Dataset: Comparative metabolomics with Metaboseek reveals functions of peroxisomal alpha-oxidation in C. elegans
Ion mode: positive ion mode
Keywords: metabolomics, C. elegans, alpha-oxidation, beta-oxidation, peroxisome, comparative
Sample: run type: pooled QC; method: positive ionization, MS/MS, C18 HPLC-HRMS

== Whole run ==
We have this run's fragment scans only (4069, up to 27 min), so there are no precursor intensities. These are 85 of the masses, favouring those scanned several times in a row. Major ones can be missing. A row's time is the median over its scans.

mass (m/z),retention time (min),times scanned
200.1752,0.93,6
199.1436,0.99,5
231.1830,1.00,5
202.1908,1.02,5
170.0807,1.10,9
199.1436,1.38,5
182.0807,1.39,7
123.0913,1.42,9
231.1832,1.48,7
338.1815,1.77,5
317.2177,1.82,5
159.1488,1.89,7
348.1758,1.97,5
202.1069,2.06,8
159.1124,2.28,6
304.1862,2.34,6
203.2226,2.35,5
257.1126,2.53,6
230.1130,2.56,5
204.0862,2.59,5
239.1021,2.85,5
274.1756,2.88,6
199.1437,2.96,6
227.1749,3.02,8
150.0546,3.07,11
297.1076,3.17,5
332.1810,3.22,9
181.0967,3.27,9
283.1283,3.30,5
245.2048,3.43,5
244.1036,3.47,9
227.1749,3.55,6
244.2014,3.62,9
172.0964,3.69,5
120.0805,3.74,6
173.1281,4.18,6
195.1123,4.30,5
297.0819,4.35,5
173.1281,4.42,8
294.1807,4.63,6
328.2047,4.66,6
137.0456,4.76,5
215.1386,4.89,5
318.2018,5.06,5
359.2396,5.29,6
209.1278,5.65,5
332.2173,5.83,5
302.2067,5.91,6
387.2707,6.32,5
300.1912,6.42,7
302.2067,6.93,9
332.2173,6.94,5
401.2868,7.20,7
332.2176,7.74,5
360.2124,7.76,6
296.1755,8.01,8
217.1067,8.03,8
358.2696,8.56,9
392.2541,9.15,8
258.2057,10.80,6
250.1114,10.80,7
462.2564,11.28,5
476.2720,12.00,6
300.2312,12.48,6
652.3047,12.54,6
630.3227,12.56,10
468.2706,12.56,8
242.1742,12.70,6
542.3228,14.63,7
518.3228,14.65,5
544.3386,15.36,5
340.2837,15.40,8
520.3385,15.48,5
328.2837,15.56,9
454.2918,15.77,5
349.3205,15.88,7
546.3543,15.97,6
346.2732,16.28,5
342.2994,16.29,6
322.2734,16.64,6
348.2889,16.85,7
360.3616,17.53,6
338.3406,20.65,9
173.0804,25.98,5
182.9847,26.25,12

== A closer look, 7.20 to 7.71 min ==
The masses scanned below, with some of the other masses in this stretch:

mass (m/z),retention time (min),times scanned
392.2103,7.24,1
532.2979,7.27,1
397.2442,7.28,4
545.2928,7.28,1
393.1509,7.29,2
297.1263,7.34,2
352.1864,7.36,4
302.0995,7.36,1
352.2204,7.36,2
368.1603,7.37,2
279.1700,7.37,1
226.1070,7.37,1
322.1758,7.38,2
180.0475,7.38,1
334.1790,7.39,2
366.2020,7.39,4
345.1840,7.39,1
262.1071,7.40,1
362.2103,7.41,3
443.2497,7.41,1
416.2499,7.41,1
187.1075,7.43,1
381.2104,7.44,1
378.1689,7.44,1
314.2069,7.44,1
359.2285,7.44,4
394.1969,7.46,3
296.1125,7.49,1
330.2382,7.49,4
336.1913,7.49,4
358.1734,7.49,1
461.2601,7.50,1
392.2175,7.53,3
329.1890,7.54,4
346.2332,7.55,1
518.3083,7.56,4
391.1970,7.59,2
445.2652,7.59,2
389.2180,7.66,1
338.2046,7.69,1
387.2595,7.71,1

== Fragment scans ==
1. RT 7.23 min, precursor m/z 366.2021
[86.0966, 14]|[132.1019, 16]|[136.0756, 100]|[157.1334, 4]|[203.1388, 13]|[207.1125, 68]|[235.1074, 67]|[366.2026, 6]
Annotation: Tentatively Ala-Tyr-Leu, CC(C)CC(NC(=O)C(Cc1ccc(O)cc1)NC(=O)C(C)N)C(=O)O or a related isomer (C18H27N3O5, [M+H]+). Confidence 0.52.
Annotated peaks:
- 86.0966: C5H12N+
- 132.1019: C6H14NO2+
- 136.0756: C8H10NO+
- 203.1388: C9H19N2O3+ (C9H9NO2 lost)
- 207.1125: C11H15N2O2+ (C7H13NO3 lost)
- 235.1074: C12H15N2O3+ (C6H13NO2 lost)
- 366.2026: C18H28N3O5+ (precursor)

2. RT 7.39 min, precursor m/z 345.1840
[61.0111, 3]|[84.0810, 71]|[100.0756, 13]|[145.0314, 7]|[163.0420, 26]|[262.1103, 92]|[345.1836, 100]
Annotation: Best ion formula, uncertain: C16H29N2O4S+. Another ion of the same compound would help confirm this. Confidence 0.76.
Annotated peaks:
- 84.0810: C5H10N+
- 100.0756: C5H10NO+
- 145.0314: C6H9O2S+
- 163.0420: C6H11O3S+ (C10H18N2O lost)
- 262.1103: C11H20NO4S+ (C5H9N lost)
- 345.1836: C16H29N2O4S+ (precursor)

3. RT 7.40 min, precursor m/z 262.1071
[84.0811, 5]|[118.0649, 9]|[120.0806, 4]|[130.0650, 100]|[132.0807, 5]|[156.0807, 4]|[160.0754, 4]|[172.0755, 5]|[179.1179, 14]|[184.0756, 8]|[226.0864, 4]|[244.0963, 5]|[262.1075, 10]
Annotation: The ion is C14H16NO4+. Confidence 1.00.
Annotated peaks:
- 84.0811: C5H10N+ (C9H6O4 lost)
- 118.0649: C8H8N+ (C6H8O4 lost)
- 130.0650: C9H8N+ (C5H8O4 lost)
- 132.0807: C9H10N+ (C5H6O4 lost)
- 160.0754: C10H10NO+ (C4H6O3 lost)
- 172.0755: C11H10NO+ (C3H6O3 lost)
- 184.0756: C12H10NO+ (C2H6O3 lost)
- 244.0963: C14H14NO3+ (H2O lost)
- 262.1075: C14H16NO4+ (precursor)

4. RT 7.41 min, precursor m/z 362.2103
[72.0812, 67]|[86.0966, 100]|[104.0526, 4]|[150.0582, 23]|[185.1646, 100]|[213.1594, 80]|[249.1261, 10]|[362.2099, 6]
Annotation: Ion C16H32N3O4S+, likely [M+H]+ of C16H31N3O4S; structure open. Confidence 1.00. Class: Polypeptides.
Ranked candidates for C16H31N3O4S [M+H]+:
- 0.19 Ile-Val-Met, CCC(C)C(N)C(=O)NC(C(=O)NC(CCSC)C(=O)O)C(C)C
- 0.05 Leu-Val-Met, CSCCC(NC(=O)C(NC(=O)C(N)CC(C)C)C(C)C)C(=O)O
- 0.04 Val-Ile-Met, CCC(C)C(NC(=O)C(N)C(C)C)C(=O)NC(CCSC)C(=O)O
- 0.72 something else
Annotated peaks:
- 72.0812: C4H10N+
- 86.0966: C5H12N+
- 150.0582: C5H12NO2S+
- 185.1646: C10H21N2O+ (C6H11NO3S lost)
- 213.1594: C11H21N2O2+ (C5H11NO2S lost)
- 249.1261: C10H21N2O3S+ (C6H11NO lost)
- 362.2099: C16H32N3O4S+ (precursor)

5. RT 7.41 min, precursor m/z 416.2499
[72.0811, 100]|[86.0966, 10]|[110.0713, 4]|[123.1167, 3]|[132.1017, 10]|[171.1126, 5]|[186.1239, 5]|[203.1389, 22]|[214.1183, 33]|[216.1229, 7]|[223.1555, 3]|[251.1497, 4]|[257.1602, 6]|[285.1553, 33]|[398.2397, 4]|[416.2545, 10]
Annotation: Ion C18H34N5O6+, likely [M+H]+ of C18H33N5O6; structure open. Confidence 0.96.
Annotated peaks:
- 72.0811: C4H10N+
- 86.0966: C5H12N+
- 132.1017: C6H14NO2+
- 171.1126: C8H15N2O2+
- 186.1239: C8H16N3O2+
- 203.1389: C9H19N2O3+
- 214.1183: C9H16N3O3+
- 257.1602: C11H21N4O3+ (C7H13NO3 lost)
- 285.1553: C12H21N4O4+ (C6H13NO2 lost)
- 398.2397: C18H32N5O5+ (H2O lost)
- 416.2545: C18H34N5O6+ (precursor)

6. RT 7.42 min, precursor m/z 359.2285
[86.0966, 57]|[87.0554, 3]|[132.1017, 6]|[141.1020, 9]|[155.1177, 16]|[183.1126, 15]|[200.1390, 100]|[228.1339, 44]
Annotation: Tentatively Asn-Leu-Ile, CCC(C)C(NC(=O)C(CC(C)C)NC(=O)C(N)CC(N)=O)C(=O)O or a related isomer (C16H30N4O5, [M+H]+). Confidence 0.52. Class: Polypeptides.
Annotated peaks:
- 86.0966: C5H12N+
- 132.1017: C6H14NO2+
- 141.1020: C7H13N2O+
- 155.1177: C8H15N2O+
- 183.1126: C9H15N2O2+ (C7H16N2O3 lost)
- 200.1390: C9H18N3O2+ (C7H13NO3 lost)
- 228.1339: C10H18N3O3+ (C6H13NO2 lost)

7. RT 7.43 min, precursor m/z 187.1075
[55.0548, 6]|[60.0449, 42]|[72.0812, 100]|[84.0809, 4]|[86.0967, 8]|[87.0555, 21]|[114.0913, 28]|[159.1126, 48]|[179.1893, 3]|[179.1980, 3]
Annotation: The ion is C8H15N2O3+. Confidence 1.00. Class: Carboxylic acids and derivatives.
Ranked candidates for C8H14N2O3 [M+H]+:
- 0.33 3-(hydroxymethyl)-6-propan-2-ylpiperazine-2,5-dione, CC(C)C1NC(=O)C(CO)NC1=O
- 0.67 something else
Annotated peaks:
- 55.0548: C4H7+ (C4H8N2O3 lost)
- 60.0449: C2H6NO+ (C6H9NO2 lost)
- 72.0812: C4H10N+ (C4H5NO3 lost)
- 84.0809: C5H10N+ (C3H5NO3 lost)
- 86.0967: C5H12N+ (C3H3NO3 lost)
- 87.0555: C3H7N2O+ (C5H8O2 lost)
- 114.0913: C6H12NO+ (C2H3NO2 lost)
- 159.1126: C7H15N2O2+ (CO lost)

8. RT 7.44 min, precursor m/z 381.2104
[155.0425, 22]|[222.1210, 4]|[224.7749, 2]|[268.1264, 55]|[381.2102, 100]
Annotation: Best ion formula, uncertain: C16H30N4NaO5+. Confidence 0.72.
Annotated peaks:
- 155.0425: C4H8N2NaO3+
- 222.1210: C9H17N3NaO2+ (C7H13NO3 lost)
- 268.1264: C10H19N3NaO4+ (C6H11NO lost)
- 381.2102: C16H30N4NaO5+ (precursor)

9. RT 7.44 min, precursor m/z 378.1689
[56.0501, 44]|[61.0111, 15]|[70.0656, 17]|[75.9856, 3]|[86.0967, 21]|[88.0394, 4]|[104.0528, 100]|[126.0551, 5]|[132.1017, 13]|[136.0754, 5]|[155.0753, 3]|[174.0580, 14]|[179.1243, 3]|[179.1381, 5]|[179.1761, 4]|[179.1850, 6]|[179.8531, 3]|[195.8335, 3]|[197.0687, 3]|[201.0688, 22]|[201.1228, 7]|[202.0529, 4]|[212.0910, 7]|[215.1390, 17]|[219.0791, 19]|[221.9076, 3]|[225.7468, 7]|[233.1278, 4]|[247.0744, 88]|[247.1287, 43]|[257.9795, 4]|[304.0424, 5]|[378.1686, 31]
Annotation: Tentatively Met-Asp-Leu, CSCCC(N)C(=O)NC(CC(=O)O)C(=O)NC(CC(C)C)C(=O)O or a related isomer (C15H27N3O6S, [M+H]+). Confidence 0.51.
Ranked candidates for C15H27N3O6S [M+H]+:
- 0.40 Met-Asp-Leu, CSCCC(N)C(=O)NC(CC(=O)O)C(=O)NC(CC(C)C)C(=O)O
- 0.05 Met-Asp-Ile, CCC(C)C(NC(=O)C(CC(=O)O)NC(=O)C(N)CCSC)C(=O)O
- 0.55 something else
Annotated peaks:
- 56.0501: C3H6N+
- 61.0111: C2H5S+
- 70.0656: C4H8N+
- 86.0967: C5H12N+
- 104.0528: C4H10NS+
- 126.0551: C6H8NO2+
- 132.1017: C6H14NO2+
- 136.0754: C8H10NO+
- 174.0580: C7H12NO2S+
- 179.1381: C7H19N2O3+ (C8H9NO3S lost)
- 201.0688: C8H13N2O2S+ (C7H15NO4 lost)
- 201.1228: C9H17N2O3+ (C6H11NO3S lost)
- 202.0529: C8H12NO3S+ (C7H16N2O3 lost)
- 212.0910: C10H14NO4+ (C5H14N2O2S lost)
- 215.1390: C10H19N2O3+ (C5H9NO3S lost)
- 219.0791: C8H15N2O3S+ (C7H13NO3 lost)
- 247.0744: C9H15N2O4S+ (C6H13NO2 lost)
- 247.1287: C10H19N2O5+ (C5H9NOS lost)
- 378.1686: C15H28N3O6S+ (precursor)

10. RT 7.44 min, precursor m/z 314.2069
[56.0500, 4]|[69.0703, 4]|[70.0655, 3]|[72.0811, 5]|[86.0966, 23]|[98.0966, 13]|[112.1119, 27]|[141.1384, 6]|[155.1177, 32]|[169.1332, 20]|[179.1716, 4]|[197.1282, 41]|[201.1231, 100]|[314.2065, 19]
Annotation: Ion C15H28N3O4+, likely [M+H]+ of C15H27N3O4; structure open. Confidence 0.77. Class: Carboxylic acids and derivatives.
Annotated peaks:
- 56.0500: C3H6N+
- 72.0811: C4H10N+
- 86.0966: C5H12N+
- 98.0966: C6H12N+
- 112.1119: C7H14N+
- 141.1384: C8H17N2+ (C7H11NO4 lost)
- 155.1177: C8H15N2O+ (C7H13NO3 lost)
- 169.1332: C9H17N2O+ (C6H11NO3 lost)
- 197.1282: C10H17N2O2+ (C5H11NO2 lost)
- 201.1231: C9H17N2O3+ (C6H11NO lost)
- 314.2065: C15H28N3O4+ (precursor)

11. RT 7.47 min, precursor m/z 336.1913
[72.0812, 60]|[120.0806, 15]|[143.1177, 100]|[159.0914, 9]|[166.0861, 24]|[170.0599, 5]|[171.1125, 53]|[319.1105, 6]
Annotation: Tentatively Ala-Val-Phe, CC(N)C(=O)NC(C(=O)NC(Cc1ccccc1)C(=O)O)C(C)C or a related isomer (C17H25N3O4, [M+H]+). Confidence 0.53. Class: Polypeptides.
Ranked candidates for C17H25N3O4 [M+H]+:
- 0.25 Ala-Val-Phe, CC(N)C(=O)NC(C(=O)NC(Cc1ccccc1)C(=O)O)C(C)C
- 0.07 Val-Ala-Phe, CC(NC(=O)C(N)C(C)C)C(=O)NC(Cc1ccccc1)C(=O)O
- 0.68 something else
Annotated peaks:
- 72.0812: C4H10N+
- 120.0806: C8H10N+
- 143.1177: C7H15N2O+ (C10H11NO3 lost)
- 159.0914: C10H11N2+ (C7H15NO4 lost)
- 166.0861: C9H12NO2+ (C8H14N2O2 lost)
- 170.0599: C11H8NO+
- 171.1125: C8H15N2O2+ (C9H11NO2 lost)

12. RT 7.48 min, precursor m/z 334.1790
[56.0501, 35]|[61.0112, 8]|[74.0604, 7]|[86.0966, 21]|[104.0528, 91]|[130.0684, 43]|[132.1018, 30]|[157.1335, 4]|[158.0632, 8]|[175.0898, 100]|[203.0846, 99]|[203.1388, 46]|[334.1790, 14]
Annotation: Ion C14H28N3O4S+, likely [M+H]+ of C14H27N3O4S; structure open. Confidence 1.00.
Ranked candidates for C14H27N3O4S [M+H]+:
- 0.20 Met-Ala-Leu, CSCCC(N)C(=O)NC(C)C(=O)NC(CC(C)C)C(=O)O
- 0.03 Met-Ala-Ile, CCC(C)C(NC(=O)C(C)NC(=O)C(N)CCSC)C(=O)O
- 0.77 something else
Annotated peaks:
- 56.0501: C3H6N+
- 61.0112: C2H5S+
- 74.0604: C3H8NO+
- 86.0966: C5H12N+
- 104.0528: C4H10NS+
- 130.0684: C6H12NS+
- 132.1018: C6H14NO2+
- 157.1335: C8H17N2O+ (C6H11NO3S lost)
- 158.0632: C7H12NOS+ (C7H16N2O3 lost)
- 175.0898: C7H15N2OS+ (C7H13NO3 lost)
- 203.0846: C8H15N2O2S+ (C6H13NO2 lost)
- 203.1388: C9H19N2O3+ (C5H9NOS lost)
- 334.1790: C14H28N3O4S+ (precursor)

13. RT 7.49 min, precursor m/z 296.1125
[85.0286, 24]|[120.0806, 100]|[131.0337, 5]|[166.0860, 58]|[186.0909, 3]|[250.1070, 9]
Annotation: Ion C14H18NO6+, likely [M+H]+ of C14H17NO6; structure open. Confidence 0.99. Class: Carboxylic acids and derivatives.
Ranked candidates for C14H17NO6 [M+H]+:
- 0.20 O=C(CCC(O)C(=O)O)NC(Cc1ccccc1)C(=O)O (in silico)
- 0.03 2-[[(1R)-1-carboxy-2-phenylethyl]amino]pentanedioic acid, O=C(O)CCC(NC(Cc1ccccc1)C(=O)O)C(=O)O
- 0.77 something else
Annotated peaks:
- 85.0286: C4H5O2+
- 120.0806: C8H10N+ (C6H8O6 lost)
- 131.0337: C5H7O4+ (C9H11NO2 lost)
- 166.0860: C9H12NO2+ (C5H6O4 lost)
- 250.1070: C13H16NO4+ (CH2O2 lost)

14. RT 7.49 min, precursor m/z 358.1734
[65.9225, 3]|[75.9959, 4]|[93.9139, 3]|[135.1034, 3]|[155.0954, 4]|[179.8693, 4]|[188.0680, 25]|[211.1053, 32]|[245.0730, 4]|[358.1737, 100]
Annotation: Elutes with scan 11, and together they fit one molecule, C17H25N3O4, as [M+H]+ there and [M+Na]+ here. Tentatively Ala-Val-Phe, CC(N)C(=O)NC(C(=O)NC(Cc1ccccc1)C(=O)O)C(C)C or a related isomer (C17H25N3O4, [M+Na]+). Confidence 0.52. Class: Polypeptides. Another ion of the same compound would help confirm this.
Annotated peaks:
- 135.1034: C9H13N+•
- 188.0680: C9H11NNaO2+ (C8H14N2O2 lost)
- 211.1053: C8H16N2NaO3+ (C9H9NO lost)
- 358.1737: C17H25N3NaO4+ (precursor)

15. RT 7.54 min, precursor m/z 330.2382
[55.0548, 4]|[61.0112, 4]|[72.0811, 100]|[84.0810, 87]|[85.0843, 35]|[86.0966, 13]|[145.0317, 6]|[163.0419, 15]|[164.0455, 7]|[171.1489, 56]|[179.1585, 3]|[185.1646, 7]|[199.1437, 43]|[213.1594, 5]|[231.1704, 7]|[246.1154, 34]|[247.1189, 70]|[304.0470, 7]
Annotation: Best ion formula, uncertain: C16H32N3O4+. Confidence 0.68.
Ranked candidates for C16H31N3O4 [M+H]+:
- 0.14 Val-Val-Ile, CCC(C)C(NC(=O)C(NC(=O)C(N)C(C)C)C(C)C)C(=O)O
- 0.08 Val-Ile-Val, CCC(C)C(NC(=O)C(N)C(C)C)C(=O)NC(C(=O)O)C(C)C
- 0.06 Leu-Val-Val, CC(C)CC(N)C(=O)NC(C(=O)NC(C(=O)O)C(C)C)C(C)C
- 0.05 Val-Leu-Val, CC(C)CC(NC(=O)C(N)C(C)C)C(=O)NC(C(=O)O)C(C)C
- 0.05 Val-Val-Leu, CC(C)CC(NC(=O)C(NC(=O)C(N)C(C)C)C(C)C)C(=O)O
- 0.62 something else
Annotated peaks:
- 55.0548: C4H7+
- 72.0811: C4H10N+
- 84.0810: C5H10N+
- 86.0966: C5H12N+
- 171.1489: C9H19N2O+ (C7H13NO3 lost)
- 185.1646: C10H21N2O+ (C6H11NO3 lost)
- 199.1437: C10H19N2O2+ (C6H13NO2 lost)
- 213.1594: C11H21N2O2+ (C5H11NO2 lost)
- 231.1704: C11H23N2O3+ (C5H9NO lost)

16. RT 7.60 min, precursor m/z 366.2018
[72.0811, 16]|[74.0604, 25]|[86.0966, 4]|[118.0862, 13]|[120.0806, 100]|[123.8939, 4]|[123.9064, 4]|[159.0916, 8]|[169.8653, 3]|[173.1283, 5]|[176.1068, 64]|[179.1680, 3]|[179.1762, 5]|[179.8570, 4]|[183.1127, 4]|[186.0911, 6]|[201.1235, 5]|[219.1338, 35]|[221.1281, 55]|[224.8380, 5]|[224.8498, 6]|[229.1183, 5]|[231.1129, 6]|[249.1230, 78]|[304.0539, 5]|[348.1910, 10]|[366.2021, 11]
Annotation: Tentatively Phe-Thr-Val, CC(C)C(NC(=O)C(NC(=O)C(N)Cc1ccccc1)C(C)O)C(=O)O or a related isomer (C18H27N3O5, [M+H]+). Confidence 0.67. Class: Carboxylic acids and derivatives.
Annotated peaks:
- 72.0811: C4H10N+
- 74.0604: C3H8NO+
- 86.0966: C5H12N+
- 118.0862: C5H12NO2+
- 120.0806: C8H10N+
- 159.0916: C10H11N2+
- 173.1283: C8H17N2O2+ (C10H11NO3 lost)
- 176.1068: C11H14NO+ (C7H14N2O4 lost)
- 186.0911: C12H12NO+ (C6H16N2O4 lost)
- 201.1235: C9H17N2O3+ (C9H11NO2 lost)
- 219.1338: C9H19N2O4+ (C9H9NO lost)
- 221.1281: C12H17N2O2+ (C6H11NO3 lost)
- 229.1183: C10H17N2O4+ (C8H11NO lost)
- 231.1129: C13H15N2O2+ (C5H13NO3 lost)
- 249.1230: C13H17N2O3+ (C5H11NO2 lost)
- 348.1910: C18H26N3O4+ (H2O lost)
- 366.2021: C18H28N3O5+ (precursor)

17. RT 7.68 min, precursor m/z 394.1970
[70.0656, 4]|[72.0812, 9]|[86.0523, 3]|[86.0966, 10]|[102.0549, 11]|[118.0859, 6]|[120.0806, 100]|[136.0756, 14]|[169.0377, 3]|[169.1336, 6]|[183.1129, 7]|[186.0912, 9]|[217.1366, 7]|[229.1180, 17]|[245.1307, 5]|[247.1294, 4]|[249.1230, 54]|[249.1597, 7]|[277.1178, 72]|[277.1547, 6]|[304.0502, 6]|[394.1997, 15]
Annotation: Ion C19H28N3O6+, likely [M+H]+ of C19H27N3O6; structure open. Confidence 0.97.
Ranked candidates for C19H27N3O6 [M+H]+:
- 0.24 Phe-Glu-Val, CC(C)C(NC(=O)C(CCC(=O)O)NC(=O)C(N)Cc1ccccc1)C(=O)O
- 0.08 Glu-Phe-Val, CC(C)C(NC(=O)C(Cc1ccccc1)NC(=O)C(N)CCC(=O)O)C(=O)O
- 0.68 something else
Annotated peaks:
- 70.0656: C4H8N+
- 72.0812: C4H10N+
- 86.0966: C5H12N+
- 102.0549: C4H8NO2+
- 118.0859: C5H12NO2+
- 120.0806: C8H10N+
- 136.0756: C8H10NO+
- 169.1336: C9H17N2O+
- 183.1129: C9H15N2O2+
- 186.0912: C12H12NO+
- 229.1180: C10H17N2O4+ (C9H11NO2 lost)
- 249.1230: C13H17N2O3+ (C6H11NO3 lost)
- 249.1597: C14H21N2O2+ (C5H7NO4 lost)
- 277.1178: C14H17N2O4+ (C5H11NO2 lost)
- 277.1547: C15H21N2O3+ (C4H7NO3 lost)
- 394.1997: C19H28N3O6+ (precursor)

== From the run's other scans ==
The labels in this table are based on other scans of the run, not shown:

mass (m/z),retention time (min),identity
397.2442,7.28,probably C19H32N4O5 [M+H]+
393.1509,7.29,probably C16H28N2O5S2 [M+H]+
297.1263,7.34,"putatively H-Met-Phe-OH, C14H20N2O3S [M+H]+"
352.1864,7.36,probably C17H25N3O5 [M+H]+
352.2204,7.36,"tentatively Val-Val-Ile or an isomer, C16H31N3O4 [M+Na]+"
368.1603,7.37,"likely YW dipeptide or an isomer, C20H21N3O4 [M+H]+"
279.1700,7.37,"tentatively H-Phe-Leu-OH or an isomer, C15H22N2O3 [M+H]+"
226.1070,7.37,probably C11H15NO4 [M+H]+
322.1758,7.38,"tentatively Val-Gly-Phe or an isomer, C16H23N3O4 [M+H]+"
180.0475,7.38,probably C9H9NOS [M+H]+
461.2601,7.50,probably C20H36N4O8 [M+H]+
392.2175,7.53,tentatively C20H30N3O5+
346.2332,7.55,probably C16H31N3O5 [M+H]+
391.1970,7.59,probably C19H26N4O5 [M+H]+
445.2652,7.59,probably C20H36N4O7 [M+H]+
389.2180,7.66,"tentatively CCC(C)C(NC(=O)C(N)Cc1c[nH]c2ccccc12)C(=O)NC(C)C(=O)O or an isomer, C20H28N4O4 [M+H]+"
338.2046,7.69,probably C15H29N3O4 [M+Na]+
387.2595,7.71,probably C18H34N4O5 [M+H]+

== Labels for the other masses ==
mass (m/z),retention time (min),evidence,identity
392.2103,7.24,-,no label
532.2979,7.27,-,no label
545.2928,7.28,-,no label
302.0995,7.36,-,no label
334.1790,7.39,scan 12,probably C14H27N3O4S [M+H]+
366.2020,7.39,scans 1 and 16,"tentatively Ala-Tyr-Leu or an isomer, C18H27N3O5 [M+H]+"
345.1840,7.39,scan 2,tentatively C16H29N2O4S+
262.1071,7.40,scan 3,C14H16NO4+
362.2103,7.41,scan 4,probably C16H31N3O4S [M+H]+
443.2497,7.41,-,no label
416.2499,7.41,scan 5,probably C18H33N5O6 [M+H]+
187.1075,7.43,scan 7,C8H15N2O3+
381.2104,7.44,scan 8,tentatively C16H30N4NaO5+
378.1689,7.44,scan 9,"tentatively Met-Asp-Leu or an isomer, C15H27N3O6S [M+H]+"
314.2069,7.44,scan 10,probably C15H27N3O4 [M+H]+
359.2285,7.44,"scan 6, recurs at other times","tentatively Asn-Leu-Ile or an isomer, C16H30N4O5 [M+H]+ (perhaps background, or a peak's tail)"
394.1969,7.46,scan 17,probably C19H27N3O6 [M+H]+
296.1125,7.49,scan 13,probably C14H17NO6 [M+H]+
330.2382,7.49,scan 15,tentatively C16H32N3O4+
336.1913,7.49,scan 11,"tentatively Ala-Val-Phe or an isomer, C17H25N3O4 [M+H]+"
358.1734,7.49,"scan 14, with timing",probably [M+Na]+ of the molecule that gives 336.1913 (tentatively Ala-Val-Phe or an isomer)
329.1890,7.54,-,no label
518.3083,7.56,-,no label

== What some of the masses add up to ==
- At 7.49 min, 2 masses probably come from one molecule, tentatively Ala-Val-Phe or an isomer (C17H25N3O4): 336.1913 [M+H]+ and 358.1734 [M+Na]+.